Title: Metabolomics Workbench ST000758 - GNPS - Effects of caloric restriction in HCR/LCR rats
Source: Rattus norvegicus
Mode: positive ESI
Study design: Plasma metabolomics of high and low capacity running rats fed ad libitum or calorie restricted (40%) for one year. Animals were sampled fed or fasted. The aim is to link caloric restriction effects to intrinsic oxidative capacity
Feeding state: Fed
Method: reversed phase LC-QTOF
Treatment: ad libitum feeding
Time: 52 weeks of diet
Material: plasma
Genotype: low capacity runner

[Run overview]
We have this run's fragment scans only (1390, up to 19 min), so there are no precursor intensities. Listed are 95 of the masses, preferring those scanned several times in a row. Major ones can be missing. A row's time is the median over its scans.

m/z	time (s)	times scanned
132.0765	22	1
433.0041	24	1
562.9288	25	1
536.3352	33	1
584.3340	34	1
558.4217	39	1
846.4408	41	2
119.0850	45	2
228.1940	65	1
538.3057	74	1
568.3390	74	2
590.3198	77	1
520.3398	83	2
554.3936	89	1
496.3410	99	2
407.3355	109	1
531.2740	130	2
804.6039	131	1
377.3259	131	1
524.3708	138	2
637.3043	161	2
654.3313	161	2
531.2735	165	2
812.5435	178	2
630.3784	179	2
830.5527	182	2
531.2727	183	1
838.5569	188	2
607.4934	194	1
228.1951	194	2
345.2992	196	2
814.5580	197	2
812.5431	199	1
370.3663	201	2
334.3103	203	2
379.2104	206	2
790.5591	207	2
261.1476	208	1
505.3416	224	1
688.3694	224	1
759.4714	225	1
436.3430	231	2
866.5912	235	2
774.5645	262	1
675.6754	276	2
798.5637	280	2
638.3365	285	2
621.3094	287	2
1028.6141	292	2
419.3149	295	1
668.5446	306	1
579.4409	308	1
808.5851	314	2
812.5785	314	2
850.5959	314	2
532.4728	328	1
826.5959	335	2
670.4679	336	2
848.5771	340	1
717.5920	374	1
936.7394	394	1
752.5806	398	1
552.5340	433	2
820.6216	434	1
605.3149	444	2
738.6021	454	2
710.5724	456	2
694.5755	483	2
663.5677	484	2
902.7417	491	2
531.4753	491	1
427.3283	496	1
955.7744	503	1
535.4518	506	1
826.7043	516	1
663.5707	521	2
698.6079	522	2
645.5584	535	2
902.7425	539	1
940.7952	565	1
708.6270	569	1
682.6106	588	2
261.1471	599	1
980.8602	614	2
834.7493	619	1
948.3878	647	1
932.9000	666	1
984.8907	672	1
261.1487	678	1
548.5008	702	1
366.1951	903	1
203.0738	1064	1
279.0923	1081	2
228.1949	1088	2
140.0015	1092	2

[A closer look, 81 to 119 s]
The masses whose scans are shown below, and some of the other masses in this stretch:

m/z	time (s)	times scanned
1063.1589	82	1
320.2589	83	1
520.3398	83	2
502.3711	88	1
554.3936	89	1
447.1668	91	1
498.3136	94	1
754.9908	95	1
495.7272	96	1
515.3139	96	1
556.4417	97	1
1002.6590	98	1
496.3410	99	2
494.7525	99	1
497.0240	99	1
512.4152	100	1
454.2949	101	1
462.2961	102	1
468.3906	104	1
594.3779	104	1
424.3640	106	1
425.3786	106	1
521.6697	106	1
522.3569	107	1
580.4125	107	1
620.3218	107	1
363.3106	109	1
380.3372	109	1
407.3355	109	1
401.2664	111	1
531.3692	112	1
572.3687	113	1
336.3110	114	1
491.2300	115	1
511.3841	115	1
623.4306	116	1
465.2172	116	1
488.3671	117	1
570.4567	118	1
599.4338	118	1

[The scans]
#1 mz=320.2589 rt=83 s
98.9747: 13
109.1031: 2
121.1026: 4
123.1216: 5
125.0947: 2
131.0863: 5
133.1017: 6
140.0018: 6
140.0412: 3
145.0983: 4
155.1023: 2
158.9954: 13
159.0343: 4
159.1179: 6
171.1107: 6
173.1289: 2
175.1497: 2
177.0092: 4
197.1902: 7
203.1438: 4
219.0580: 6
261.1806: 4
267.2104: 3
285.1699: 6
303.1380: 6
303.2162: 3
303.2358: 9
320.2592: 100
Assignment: Tentative composition C20H34NO2+.

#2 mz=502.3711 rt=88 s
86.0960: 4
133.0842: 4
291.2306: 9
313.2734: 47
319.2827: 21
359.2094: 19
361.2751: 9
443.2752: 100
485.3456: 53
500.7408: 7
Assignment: Tentative composition C27H52NO7+. (p = 0.52).
Structure candidates for C27H48O7 [M+NH4]+, most likely first: CCCCCCCCCc1ccc(OCCOCCOCCOCCOCCOCCO)cc1 38%; other 62%
Fragment ions: 313.2734 C19H37O3+; 319.2827 C18H39O4+; 359.2094 C18H31O7+; 485.3456 C27H49O7+

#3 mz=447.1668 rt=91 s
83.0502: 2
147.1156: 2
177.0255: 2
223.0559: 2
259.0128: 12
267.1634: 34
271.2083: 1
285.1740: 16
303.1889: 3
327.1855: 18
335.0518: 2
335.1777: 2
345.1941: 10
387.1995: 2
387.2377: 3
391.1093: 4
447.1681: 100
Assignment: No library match. Tentative formulas, best first: C22H28N2O6P+ 0.15.

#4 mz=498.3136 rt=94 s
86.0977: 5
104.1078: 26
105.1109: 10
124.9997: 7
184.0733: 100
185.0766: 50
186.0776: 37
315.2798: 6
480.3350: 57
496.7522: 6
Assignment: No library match. No formula scored well. Fragments with one fitting formula: 104.1078 C5H14NO+, 86.0977 C5H12N+.

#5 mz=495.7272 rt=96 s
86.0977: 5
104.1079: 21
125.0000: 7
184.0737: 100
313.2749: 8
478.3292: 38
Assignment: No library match. No formula scored well. Fragments with one fitting formula: 104.1079 C5H14NO+, 86.0977 C5H12N+.

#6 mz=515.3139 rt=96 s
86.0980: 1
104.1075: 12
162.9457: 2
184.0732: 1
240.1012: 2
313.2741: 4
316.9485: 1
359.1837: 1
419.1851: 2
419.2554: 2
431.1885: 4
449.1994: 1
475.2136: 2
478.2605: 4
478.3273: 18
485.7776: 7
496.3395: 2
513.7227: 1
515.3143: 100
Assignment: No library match. No formula scored well. Fragments with one fitting formula: 104.1075 C5H14NO+, 86.0980 C5H12N+.

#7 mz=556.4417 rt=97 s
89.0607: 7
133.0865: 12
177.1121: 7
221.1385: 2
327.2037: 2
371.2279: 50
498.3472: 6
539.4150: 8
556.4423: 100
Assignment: [M+NH4]+ of C28H58O9; probably Octaethylene glycol monododecyl ether, CCCCCCCCCCCCOCCOCCOCCOCCOCCOCCOCCOCCO or a near isomer. (p = 0.71). Class: Organooxygen compounds.
Fragment ions: 89.0607 C4H9O2+; 133.0865 C6H13O3+; 177.1121 C8H17O4+; 221.1385 C10H21O5+; 327.2037 C14H31O8+; 371.2279 C16H35O9+; 539.4150 C28H59O9+; 556.4423 C28H62NO9+ precursor

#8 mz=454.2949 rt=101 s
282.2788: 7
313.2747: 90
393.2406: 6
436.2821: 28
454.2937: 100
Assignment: [M+H]+ of LPE 16:0, C21H44NO7P; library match, given at the level the spectrum supports. The spectrum gives chain length, not branching or attachment site. Belongs to lysophosphatidylethanolamine.
Fragment ions: 282.2788 C18H36NO+; 313.2747 C19H37O3+; 393.2406 C19H38O6P+; 436.2821 C21H43NO6P+; 454.2937 C21H45NO7P+ precursor

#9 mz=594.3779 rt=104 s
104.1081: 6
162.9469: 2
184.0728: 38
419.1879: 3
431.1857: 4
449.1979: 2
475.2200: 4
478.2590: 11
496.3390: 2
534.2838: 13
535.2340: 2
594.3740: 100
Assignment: A weak lead: PC 21:1;O, C29H56NO9P, [M+H]+. (p = 0.53).
Fragment ions: 104.1081 C5H14NO+; 184.0728 C5H15NO4P+; 478.2590 C22H41NO8P+; 496.3390 C24H51NO7P+; 594.3740 C29H57NO9P+ precursor

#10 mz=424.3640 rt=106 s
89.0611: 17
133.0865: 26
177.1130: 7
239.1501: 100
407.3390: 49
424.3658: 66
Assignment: [M+NH4]+ of C22H46O6; probably Laureth-5, CCCCCCCCCCCCOCCOCCOCCOCCOCCO or a near isomer. (p = 0.78). Class: Organooxygen compounds.
Fragment ions: 239.1501 C10H23O6+; 407.3390 C22H47O6+; 424.3658 C22H50NO6+ precursor

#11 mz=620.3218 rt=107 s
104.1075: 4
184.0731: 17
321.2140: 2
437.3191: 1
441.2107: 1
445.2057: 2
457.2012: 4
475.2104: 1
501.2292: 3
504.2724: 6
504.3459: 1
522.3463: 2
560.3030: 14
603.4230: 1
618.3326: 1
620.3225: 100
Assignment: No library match. Tentative formulas, best first: C36H46NO8+ 0.16. Neutral losses: C2H4O2 to 560.3030. Fragments with one fitting formula: 104.1075 C5H14NO+.

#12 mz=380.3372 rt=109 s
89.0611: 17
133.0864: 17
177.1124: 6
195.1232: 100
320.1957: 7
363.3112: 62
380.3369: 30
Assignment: [M+NH4]+ of C20H42O5; probably 3,6,9,12-Tetraoxatetracosan-1-ol, CCCCCCCCCCCCOCCOCCOCCOCCO or a near isomer. (p = 0.79).
Fragment ions: 195.1232 C8H19O5+; 363.3112 C20H43O5+; 380.3369 C20H46NO5+ precursor

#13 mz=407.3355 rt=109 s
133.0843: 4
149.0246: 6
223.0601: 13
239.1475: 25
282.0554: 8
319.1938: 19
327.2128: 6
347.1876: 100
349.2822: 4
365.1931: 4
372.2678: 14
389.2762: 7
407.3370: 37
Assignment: Elutes with scan 10, and the two masses fit one molecule, C22H46O6, as [M+NH4]+ there and [M+H]+ here. That would make the ion C22H47O6+.

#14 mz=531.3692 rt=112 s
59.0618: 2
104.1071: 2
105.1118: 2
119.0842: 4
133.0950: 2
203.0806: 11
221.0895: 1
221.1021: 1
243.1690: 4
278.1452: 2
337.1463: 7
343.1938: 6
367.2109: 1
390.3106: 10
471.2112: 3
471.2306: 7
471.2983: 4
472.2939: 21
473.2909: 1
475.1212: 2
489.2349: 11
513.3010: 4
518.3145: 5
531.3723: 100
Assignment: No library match. No formula scored well. Fragments with one fitting formula: 104.1071 C5H14NO+, 59.0618 C2H7N2+.

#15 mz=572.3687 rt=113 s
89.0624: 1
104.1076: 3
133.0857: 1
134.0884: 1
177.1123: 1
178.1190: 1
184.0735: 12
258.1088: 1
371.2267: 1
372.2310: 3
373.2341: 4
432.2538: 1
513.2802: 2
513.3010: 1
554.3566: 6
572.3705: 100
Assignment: Likely formula C30H54NO7P ([M+H]+, ion C30H55NO7P+). (p = 0.80).
Fragment ions: 104.1076 C5H14NO+; 184.0735 C5H15NO4P+; 258.1088 C8H21NO6P+; 372.2310 C19H35NO4P+; 373.2341 C16H38O7P+; 432.2538 C21H39NO6P+; 513.3010 C27H46O7P+; 572.3705 C30H55NO7P+ precursor

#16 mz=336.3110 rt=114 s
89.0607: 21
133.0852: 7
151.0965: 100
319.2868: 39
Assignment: [M+NH4]+ of C18H38O4; probably Triethylene Glycol Monododecyl Ether, CCCCCCCCCCCCOCCOCCOCCO or a near isomer. (p = 0.80). Class: Organooxygen compounds.
Fragment ions: 151.0965 C6H15O4+; 319.2868 C18H39O4+

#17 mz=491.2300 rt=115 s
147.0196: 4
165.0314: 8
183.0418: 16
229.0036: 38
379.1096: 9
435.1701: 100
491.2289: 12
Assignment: Tentative composition C23H41O7P2+. (p = 0.59). Class: Benzene and substituted derivatives.
Fragment ions: 147.0196 C5H8O3P+; 165.0314 C5H10O4P+; 379.1096 C15H25O7P2+; 435.1701 C19H33O7P2+; 491.2289 C23H41O7P2+ precursor

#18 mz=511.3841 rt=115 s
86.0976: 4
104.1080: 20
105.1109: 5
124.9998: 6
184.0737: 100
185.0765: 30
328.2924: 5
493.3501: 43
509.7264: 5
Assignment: Likely formula C25H52NO6P ([M+NH4]+, ion C25H56N2O6P+). (p = 0.75). Class: Glycerophospholipids.
Fragment ions: 86.0976 C5H12N+; 104.1080 C5H14NO+; 184.0737 C5H15NO4P+

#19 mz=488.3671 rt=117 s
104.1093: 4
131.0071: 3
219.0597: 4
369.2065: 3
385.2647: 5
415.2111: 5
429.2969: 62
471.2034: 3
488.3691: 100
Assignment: Tentative composition C28H51NNaO4+. Another ion of the same compound would help confirm this. (p = 0.73).
Fragment ions: 429.2969 C25H42NaO4+; 488.3691 C28H51NNaO4+ precursor

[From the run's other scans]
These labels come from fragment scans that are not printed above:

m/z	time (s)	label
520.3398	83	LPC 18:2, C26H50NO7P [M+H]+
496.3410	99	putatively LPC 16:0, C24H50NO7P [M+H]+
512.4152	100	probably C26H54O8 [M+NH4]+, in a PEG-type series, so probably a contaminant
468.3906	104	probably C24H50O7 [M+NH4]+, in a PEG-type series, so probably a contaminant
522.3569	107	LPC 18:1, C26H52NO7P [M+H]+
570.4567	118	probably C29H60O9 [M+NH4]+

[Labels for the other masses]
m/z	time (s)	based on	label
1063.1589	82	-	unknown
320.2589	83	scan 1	tentatively C20H34NO2+
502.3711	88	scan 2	tentatively C27H52NO7+
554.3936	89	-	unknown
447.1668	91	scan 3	unknown
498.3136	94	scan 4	unknown
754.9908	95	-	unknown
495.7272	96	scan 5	unknown
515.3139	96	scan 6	unknown
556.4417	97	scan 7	likely Octaethylene glycol monododecyl ether or an isomer, C28H58O9 [M+NH4]+, usually a lab contaminant
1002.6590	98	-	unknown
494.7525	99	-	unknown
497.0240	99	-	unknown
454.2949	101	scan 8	putatively LPE 16:0, C21H44NO7P [M+H]+
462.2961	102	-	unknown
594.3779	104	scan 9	tentatively PC 21:1;O, C29H56NO9P [M+H]+
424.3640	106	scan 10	likely Laureth-5 or an isomer, C22H46O6 [M+NH4]+, usually a lab contaminant
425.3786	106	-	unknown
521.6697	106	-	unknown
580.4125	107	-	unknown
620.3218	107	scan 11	unknown
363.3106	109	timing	probably [M+H]+ of the molecule that gives 380.3372 (likely 3,6,9,12-Tetraoxatetracosan-1-ol or an isomer), usually a lab contaminant
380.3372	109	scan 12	likely 3,6,9,12-Tetraoxatetracosan-1-ol or an isomer, C20H42O5 [M+NH4]+, usually a lab contaminant
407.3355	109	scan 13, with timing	probably [M+H]+ of the molecule that gives 424.3640 (likely Laureth-5 or an isomer), usually a lab contaminant
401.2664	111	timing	probably [M+K]+ of the molecule that gives 380.3372 (likely 3,6,9,12-Tetraoxatetracosan-1-ol or an isomer), usually a lab contaminant
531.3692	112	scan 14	unknown
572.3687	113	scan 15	probably C30H54NO7P [M+H]+
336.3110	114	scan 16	likely Triethylene Glycol Monododecyl Ether or an isomer, C18H38O4 [M+NH4]+, usually a lab contaminant
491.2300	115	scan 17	tentatively C23H41O7P2+
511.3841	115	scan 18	probably C25H52NO6P [M+NH4]+
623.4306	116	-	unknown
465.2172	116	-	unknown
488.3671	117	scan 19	tentatively C28H51NNaO4+
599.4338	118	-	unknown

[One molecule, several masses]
- At 106 s, 2 masses probably come from one molecule, likely Laureth-5 or an isomer (C22H46O6), usually a lab contaminant: 424.3640 [M+NH4]+ and 407.3355 [M+H]+.
- At 109 s, 3 masses probably come from one molecule, likely 3,6,9,12-Tetraoxatetracosan-1-ol or an isomer (C20H42O5), usually a lab contaminant: 380.3372 [M+NH4]+, 363.3106 [M+H]+ and 401.2664 [M+K]+.